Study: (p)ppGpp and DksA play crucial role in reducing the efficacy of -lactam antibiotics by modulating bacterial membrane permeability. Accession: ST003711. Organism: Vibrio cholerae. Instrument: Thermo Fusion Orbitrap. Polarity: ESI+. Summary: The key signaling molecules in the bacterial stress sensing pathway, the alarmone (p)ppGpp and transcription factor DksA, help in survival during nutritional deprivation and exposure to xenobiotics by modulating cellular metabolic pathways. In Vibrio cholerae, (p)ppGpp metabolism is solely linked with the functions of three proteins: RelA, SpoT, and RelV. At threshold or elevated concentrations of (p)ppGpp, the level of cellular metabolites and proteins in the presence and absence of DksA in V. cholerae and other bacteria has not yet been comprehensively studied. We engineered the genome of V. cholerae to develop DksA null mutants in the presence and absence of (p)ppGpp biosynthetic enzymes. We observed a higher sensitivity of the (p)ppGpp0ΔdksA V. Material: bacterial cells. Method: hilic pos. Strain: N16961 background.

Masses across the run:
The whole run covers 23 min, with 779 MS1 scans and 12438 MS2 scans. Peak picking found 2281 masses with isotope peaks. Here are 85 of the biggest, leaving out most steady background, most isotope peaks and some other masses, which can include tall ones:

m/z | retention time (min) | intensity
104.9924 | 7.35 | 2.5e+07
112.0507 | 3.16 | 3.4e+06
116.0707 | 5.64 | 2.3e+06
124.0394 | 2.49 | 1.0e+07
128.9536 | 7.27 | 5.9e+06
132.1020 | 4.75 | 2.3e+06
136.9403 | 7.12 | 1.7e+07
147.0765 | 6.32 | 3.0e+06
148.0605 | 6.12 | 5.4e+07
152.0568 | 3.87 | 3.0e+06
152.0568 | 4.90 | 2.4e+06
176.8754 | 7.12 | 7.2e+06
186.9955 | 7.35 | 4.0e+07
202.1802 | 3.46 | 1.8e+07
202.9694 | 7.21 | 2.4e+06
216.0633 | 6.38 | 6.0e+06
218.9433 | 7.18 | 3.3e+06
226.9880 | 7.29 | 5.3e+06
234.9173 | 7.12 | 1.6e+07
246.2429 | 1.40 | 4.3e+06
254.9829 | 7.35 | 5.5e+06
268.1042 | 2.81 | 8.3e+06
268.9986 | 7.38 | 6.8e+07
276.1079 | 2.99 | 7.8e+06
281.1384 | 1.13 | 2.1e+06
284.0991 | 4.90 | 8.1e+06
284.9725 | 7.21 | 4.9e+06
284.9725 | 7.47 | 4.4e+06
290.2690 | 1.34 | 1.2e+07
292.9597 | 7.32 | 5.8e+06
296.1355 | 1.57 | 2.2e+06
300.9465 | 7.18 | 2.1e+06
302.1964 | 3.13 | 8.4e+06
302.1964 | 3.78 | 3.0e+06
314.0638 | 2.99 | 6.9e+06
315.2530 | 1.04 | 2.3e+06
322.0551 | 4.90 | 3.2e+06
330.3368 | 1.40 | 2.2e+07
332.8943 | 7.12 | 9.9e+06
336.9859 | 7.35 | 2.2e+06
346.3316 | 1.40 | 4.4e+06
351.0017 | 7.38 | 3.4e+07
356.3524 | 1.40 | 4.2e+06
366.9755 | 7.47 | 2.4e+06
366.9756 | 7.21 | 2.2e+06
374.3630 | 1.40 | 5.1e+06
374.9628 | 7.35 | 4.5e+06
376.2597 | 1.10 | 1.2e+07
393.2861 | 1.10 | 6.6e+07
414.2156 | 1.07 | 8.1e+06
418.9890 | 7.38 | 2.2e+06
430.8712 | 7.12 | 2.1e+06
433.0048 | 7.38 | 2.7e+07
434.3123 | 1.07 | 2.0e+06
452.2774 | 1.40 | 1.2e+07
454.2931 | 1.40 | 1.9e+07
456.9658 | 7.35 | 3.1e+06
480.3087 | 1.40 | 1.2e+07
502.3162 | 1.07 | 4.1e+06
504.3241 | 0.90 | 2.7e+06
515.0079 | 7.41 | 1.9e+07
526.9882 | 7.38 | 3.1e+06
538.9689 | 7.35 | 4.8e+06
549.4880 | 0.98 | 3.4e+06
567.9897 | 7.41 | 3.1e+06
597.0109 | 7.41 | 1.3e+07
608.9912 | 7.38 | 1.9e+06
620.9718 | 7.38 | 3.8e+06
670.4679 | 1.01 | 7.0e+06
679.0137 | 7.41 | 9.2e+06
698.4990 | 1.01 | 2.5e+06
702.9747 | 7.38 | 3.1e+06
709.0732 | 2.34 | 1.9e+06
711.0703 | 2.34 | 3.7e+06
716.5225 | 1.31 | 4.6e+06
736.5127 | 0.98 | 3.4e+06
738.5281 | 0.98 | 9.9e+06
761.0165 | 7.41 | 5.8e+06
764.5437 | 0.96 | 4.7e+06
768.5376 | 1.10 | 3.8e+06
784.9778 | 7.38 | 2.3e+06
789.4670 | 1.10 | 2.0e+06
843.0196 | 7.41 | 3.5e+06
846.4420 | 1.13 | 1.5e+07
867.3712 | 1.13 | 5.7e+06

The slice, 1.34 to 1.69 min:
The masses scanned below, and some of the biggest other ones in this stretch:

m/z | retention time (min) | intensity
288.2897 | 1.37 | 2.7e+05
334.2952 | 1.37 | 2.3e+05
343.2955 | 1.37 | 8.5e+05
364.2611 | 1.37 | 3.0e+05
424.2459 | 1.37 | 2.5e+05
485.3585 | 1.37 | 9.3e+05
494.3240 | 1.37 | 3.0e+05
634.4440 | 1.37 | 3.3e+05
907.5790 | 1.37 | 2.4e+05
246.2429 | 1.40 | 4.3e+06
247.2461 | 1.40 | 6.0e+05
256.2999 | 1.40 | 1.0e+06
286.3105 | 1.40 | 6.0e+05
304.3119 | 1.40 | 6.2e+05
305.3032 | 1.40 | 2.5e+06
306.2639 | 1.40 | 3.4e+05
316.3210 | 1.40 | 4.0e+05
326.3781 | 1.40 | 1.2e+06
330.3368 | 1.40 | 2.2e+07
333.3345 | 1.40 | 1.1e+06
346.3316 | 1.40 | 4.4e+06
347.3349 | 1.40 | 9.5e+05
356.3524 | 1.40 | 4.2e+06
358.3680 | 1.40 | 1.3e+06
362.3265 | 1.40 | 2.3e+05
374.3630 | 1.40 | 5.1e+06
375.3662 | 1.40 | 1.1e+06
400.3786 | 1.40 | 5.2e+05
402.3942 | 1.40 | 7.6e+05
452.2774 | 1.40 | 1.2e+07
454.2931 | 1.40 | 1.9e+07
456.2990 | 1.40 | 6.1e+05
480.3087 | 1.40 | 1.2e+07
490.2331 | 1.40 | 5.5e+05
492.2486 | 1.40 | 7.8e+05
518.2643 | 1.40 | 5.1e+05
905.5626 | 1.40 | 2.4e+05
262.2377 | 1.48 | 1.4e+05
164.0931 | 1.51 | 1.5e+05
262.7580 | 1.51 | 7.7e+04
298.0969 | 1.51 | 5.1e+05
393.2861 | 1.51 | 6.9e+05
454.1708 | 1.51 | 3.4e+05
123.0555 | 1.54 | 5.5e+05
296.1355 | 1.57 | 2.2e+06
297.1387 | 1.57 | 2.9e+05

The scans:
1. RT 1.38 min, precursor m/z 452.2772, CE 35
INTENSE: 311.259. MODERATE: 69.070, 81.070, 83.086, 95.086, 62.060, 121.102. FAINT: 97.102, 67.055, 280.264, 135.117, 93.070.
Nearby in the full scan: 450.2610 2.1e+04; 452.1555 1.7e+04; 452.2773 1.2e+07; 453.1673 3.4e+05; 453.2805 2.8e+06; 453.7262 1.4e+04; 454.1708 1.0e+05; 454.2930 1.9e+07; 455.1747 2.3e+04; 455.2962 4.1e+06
Assigned product ions: 311.259 C19H35O3+, 95.086 C7H11+, 83.086 C6H11+, 81.070 C6H9+, 69.070 C5H9+, 62.060 C2H8NO+. lysophosphatidylethanolamine; LPE 16:1; C21H42NO7P; [M+H]+.

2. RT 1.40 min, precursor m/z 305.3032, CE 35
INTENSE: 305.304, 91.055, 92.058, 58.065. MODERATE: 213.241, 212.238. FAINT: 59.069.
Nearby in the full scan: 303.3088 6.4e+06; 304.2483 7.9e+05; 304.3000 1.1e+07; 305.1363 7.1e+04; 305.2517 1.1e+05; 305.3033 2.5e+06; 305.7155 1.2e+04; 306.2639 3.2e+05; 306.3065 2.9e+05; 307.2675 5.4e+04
[M]+ of C21H38N; a weak lead is Benzododecinium, CCCCCCCCCCCC[N+](C)(C)Cc1ccccc1 or something close to it. What was isolated is the M+1 isotope of that ion.

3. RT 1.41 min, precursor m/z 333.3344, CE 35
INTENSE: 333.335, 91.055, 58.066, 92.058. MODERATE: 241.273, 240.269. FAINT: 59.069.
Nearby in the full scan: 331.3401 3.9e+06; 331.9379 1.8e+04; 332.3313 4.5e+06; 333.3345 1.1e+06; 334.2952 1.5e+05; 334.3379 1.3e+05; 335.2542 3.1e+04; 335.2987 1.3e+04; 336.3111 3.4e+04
Likely Benzyl-dimethyl-tetradecylammonium, CCCCCCCCCCCCCC[N+](C)(C)Cc1ccccc1 or a close isomer (C23H42N, [M]+). Class: Benzene and substituted derivatives. What was isolated is the M+1 isotope of that ion.

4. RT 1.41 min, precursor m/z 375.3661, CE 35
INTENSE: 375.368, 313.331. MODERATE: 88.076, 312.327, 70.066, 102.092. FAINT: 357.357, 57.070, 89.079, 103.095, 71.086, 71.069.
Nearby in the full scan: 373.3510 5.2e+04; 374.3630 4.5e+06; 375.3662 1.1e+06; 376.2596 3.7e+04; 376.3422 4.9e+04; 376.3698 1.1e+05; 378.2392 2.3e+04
Ion formula C22H48NO3+; adduct and structure open. What was isolated is the M+1 isotope of that ion.

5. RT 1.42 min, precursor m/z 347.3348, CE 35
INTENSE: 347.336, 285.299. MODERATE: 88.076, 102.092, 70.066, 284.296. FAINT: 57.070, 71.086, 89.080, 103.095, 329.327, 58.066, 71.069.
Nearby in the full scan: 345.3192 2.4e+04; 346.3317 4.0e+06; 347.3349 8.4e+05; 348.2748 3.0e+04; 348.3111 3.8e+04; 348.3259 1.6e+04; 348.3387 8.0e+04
Best ion formula, uncertain: C20H44NO3+. What was isolated is the M+1 isotope of that ion.

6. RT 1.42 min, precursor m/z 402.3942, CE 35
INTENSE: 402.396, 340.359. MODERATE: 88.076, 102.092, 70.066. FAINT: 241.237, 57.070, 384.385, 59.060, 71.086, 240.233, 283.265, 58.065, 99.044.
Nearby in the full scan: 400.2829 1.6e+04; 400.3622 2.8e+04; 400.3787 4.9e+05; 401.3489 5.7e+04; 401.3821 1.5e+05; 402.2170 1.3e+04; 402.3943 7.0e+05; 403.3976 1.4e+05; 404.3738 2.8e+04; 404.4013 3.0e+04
Assigned product ions: 340.359 C22H46NO+, 102.092 C5H12NO+, 88.076 C4H10NO+, 70.066 C4H8N+. [M+H]+ of C24H51NO3; a weak lead is 2-[2-(2-hydroxyethoxy)ethyl-octadecylamino]ethanol, CCCCCCCCCCCCCCCCCCN(CCO)CCOCCO or something close to it.

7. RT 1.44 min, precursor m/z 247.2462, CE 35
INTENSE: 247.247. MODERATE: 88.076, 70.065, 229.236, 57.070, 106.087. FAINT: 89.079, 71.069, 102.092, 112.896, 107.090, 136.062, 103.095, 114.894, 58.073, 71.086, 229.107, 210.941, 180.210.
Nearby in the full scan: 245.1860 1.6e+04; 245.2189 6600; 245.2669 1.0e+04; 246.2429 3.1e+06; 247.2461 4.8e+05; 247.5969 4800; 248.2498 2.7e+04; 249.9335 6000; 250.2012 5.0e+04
Neutral losses: H2O to 229.236. Ion formula C14H32NO2+; adduct and structure open. What was isolated is the M+1 isotope of that ion.

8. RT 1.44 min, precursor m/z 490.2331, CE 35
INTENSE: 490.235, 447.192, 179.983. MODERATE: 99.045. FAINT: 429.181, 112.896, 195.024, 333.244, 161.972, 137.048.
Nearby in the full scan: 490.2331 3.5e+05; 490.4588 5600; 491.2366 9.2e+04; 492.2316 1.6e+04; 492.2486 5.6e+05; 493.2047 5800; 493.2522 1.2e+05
Elutes with scan 1, and together they fit one molecule, C21H42NO7P, as [M+H]+ there and [M+K]+ here. A weak lead: LPE 16:1, C21H42NO7P, [M+K]+. Another ion of the same compound would help confirm this.

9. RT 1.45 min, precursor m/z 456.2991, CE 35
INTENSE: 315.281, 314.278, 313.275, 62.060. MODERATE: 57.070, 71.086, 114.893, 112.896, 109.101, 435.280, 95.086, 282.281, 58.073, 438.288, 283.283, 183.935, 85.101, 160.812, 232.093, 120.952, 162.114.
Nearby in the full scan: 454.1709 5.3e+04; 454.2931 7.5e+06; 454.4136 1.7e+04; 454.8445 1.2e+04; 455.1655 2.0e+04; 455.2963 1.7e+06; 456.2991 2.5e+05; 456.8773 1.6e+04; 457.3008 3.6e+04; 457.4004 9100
Neutral losses: C2H8NO4P to 315.281. Best ion formula, uncertain: C21H45NO7P+. What was isolated is the M+2 isotope of that ion.

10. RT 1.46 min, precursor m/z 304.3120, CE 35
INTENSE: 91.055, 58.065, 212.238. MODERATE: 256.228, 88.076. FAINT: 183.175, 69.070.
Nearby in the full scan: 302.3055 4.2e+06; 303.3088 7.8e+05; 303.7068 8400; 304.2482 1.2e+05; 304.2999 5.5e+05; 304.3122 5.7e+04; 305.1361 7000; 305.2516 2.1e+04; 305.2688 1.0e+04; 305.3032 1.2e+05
No formula scored well. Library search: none. The spectrum may be mixed.

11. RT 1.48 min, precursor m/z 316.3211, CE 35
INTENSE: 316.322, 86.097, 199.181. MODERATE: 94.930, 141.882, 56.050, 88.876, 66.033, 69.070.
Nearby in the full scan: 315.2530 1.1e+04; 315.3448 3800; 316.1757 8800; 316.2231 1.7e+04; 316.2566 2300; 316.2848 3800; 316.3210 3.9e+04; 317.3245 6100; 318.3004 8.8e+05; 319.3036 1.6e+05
Fragment formulas: 86.097 C5H12N+, 69.070 C5H9+, 56.050 C3H6N+. Best ion formula, uncertain: C19H42NO2+.
Possible structures for C19H41NO2 [M+H]+ (probability):
  CC(C)(C)COC(C)(C)CCOC(C)(C)CCNC(C)(C)C (0.14)
  none of these (0.86)

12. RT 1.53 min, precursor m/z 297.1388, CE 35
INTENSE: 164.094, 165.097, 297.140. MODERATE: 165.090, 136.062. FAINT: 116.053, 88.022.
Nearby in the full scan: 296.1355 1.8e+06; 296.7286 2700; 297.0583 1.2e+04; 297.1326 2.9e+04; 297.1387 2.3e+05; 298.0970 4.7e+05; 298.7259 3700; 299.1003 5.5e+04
Neutral losses: C5H8O4 to 165.097. Ion C12H18N5O4+, likely [M+H]+ of C12H17N5O4; structure open. What was isolated is the M+1 isotope of that ion.

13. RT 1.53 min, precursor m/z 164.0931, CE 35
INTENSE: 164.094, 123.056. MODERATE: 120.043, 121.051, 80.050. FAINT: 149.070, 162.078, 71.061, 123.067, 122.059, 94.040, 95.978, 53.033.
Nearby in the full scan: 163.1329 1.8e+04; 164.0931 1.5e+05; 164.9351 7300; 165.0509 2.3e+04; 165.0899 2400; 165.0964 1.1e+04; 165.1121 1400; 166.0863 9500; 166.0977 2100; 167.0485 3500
Fragment formulas: 123.067 C5H7N4+, 121.051 C5H5N4+, 80.050 C5H6N+, 71.061 C3H7N2+. Likely 6-dimethylaminopurine, CN(C)c1ncnc2nc[nH]c12 (C7H9N5, [M+H]+).
Possible structures for C7H9N5 [M+H]+ (probability):
  6-dimethylaminopurine, CN(C)c1ncnc2nc[nH]c12 (0.79)
  N,N-dimethyl-3H-imidazo[4,5-b]pyrazin-5-amine, CN(C)c1cnc2nc[nH]c2n1 (0.06)
  N,N-dimethylpurin-1-amine, CN(C)n1cnc2ncnc-2c1 (0.04)
  none of these (0.11)

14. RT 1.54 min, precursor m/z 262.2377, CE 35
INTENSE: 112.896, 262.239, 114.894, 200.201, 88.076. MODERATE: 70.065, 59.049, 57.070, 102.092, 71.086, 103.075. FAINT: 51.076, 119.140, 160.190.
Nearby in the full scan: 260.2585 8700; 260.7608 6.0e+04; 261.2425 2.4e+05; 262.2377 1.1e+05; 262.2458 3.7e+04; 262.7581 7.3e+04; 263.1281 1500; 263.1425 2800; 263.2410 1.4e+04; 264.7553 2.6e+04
Assigned product ions: 200.201 C12H26NO+, 88.076 C4H10NO+. Ion formula C14H32NO3+; adduct and structure open. The spectrum may be mixed.

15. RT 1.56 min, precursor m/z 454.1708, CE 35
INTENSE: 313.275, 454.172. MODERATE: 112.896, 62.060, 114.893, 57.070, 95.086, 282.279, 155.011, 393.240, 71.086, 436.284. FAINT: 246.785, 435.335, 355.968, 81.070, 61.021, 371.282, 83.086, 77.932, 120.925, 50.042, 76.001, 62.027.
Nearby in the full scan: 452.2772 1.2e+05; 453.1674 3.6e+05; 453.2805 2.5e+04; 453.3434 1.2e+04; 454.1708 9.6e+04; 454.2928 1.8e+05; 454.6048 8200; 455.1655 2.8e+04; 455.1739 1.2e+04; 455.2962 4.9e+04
No formula scored well. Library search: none. The spectrum may be mixed.

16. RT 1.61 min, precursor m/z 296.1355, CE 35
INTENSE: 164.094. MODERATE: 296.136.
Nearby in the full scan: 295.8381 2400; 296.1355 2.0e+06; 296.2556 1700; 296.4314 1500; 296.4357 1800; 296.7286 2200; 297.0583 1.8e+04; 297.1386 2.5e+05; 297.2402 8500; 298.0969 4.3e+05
Neutral losses: C5H8O4 to 164.094. Ion C12H18N5O4+, likely [M+H]+ of C12H17N5O4; structure open. This scan alone may not settle the call.
Possible structures for C12H17N5O4 [M+H]+ (probability):
  N6,N6-Dimethyladenosine, CN(C)c1ncnc2c1ncn2C1OC(CO)C(O)C1O (0.35)
  n6-ethyladenosine, CCNc1ncnc2c1ncn2C1OC(CO)C(O)C1O (0.04)
  none of these (0.61)

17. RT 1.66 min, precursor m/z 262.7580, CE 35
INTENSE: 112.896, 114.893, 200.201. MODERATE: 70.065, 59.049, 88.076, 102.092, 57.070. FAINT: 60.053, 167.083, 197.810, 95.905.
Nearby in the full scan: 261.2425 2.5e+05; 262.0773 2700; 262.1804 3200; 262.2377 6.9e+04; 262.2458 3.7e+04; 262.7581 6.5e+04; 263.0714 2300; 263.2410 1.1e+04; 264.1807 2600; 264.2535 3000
No formula scored well. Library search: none. The spectrum may be mixed.

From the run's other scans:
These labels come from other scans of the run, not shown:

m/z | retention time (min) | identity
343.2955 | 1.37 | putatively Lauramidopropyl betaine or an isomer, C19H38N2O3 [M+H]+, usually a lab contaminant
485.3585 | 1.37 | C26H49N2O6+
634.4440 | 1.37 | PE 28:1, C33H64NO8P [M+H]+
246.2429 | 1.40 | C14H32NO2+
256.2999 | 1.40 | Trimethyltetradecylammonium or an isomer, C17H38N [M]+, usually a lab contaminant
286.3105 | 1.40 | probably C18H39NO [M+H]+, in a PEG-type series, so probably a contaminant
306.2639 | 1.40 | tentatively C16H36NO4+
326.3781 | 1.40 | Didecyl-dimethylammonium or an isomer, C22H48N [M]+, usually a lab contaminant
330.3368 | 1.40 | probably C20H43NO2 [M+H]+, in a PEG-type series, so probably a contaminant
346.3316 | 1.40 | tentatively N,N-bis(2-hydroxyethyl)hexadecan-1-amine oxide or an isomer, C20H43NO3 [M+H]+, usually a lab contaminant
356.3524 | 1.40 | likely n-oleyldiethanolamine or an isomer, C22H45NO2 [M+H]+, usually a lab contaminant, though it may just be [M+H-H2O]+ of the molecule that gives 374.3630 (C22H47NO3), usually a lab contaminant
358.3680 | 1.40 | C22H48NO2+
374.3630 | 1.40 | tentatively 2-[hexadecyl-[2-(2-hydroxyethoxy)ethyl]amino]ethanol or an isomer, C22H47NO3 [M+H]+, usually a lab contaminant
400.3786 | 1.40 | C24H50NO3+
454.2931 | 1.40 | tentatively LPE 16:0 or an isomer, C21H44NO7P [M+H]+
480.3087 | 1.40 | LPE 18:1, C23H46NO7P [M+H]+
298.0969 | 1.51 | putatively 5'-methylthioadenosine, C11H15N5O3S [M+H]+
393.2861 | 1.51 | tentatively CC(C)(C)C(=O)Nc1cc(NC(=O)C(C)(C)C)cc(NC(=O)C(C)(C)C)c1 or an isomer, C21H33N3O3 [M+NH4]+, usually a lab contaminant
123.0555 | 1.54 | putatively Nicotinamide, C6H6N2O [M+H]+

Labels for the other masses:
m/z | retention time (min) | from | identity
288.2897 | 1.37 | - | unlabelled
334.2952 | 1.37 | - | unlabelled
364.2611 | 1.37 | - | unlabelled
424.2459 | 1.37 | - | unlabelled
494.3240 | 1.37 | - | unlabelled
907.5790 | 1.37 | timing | probably [2M+H]+ of the molecule that gives 454.2931 (tentatively LPE 16:0 or an isomer)
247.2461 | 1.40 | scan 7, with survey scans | probably an isotope peak of 246.2429
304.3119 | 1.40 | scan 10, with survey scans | probably an isotope peak of 302.3055
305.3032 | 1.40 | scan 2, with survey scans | probably an isotope peak of 302.3055
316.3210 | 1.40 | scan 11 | tentatively C19H42NO2+
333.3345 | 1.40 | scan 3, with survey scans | probably an isotope peak of 330.3368
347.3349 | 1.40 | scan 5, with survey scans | probably an isotope peak of 346.3316
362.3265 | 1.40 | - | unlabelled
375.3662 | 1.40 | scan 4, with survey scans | probably an isotope peak of 374.3630
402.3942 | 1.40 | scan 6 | tentatively 2-[2-(2-hydroxyethoxy)ethyl-octadecylamino]ethanol or an isomer, C24H51NO3 [M+H]+, usually a lab contaminant
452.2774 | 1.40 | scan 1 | LPE 16:1, C21H42NO7P [M+H]+
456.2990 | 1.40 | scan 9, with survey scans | probably an isotope peak of 454.2931
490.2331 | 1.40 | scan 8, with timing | probably [M+K]+ of the molecule that gives 452.2774 (LPE 16:1)
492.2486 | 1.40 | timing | probably [M+K]+ of the molecule that gives 454.2931 (tentatively LPE 16:0 or an isomer)
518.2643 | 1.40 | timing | probably [M+K]+ of the molecule that gives 480.3087 (LPE 18:1)
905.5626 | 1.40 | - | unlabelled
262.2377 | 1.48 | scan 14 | probably C14H32NO3+ (the spectrum may be mixed)
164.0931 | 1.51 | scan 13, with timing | likely 6-dimethylaminopurine, C7H9N5 [M+H]+, though it may just be an in-source fragment of the molecule that gives 296.1355 (C12H17N5O4)
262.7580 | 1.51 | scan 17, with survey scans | probably an isotope peak of 260.7609
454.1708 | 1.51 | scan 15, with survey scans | probably an isotope peak of 453.1675
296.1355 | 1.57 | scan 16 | probably C12H17N5O4 [M+H]+
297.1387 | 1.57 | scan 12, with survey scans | probably an isotope peak of 296.1355

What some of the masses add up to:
- At 1.40 min, 2 masses probably come from one molecule, LPE 16:1 (C21H42NO7P): 452.2774 [M+H]+ and 490.2331 [M+K]+.
- At 1.40 min, 2 masses probably come from one molecule, LPE 18:1 (C23H46NO7P): 480.3087 [M+H]+ and 518.2643 [M+K]+.
- At 1.40 min, 3 masses probably come from one molecule, tentatively LPE 16:0 or an isomer (C21H44NO7P): 454.2931 [M+H]+, 492.2486 [M+K]+ and 907.5790 [2M+H]+.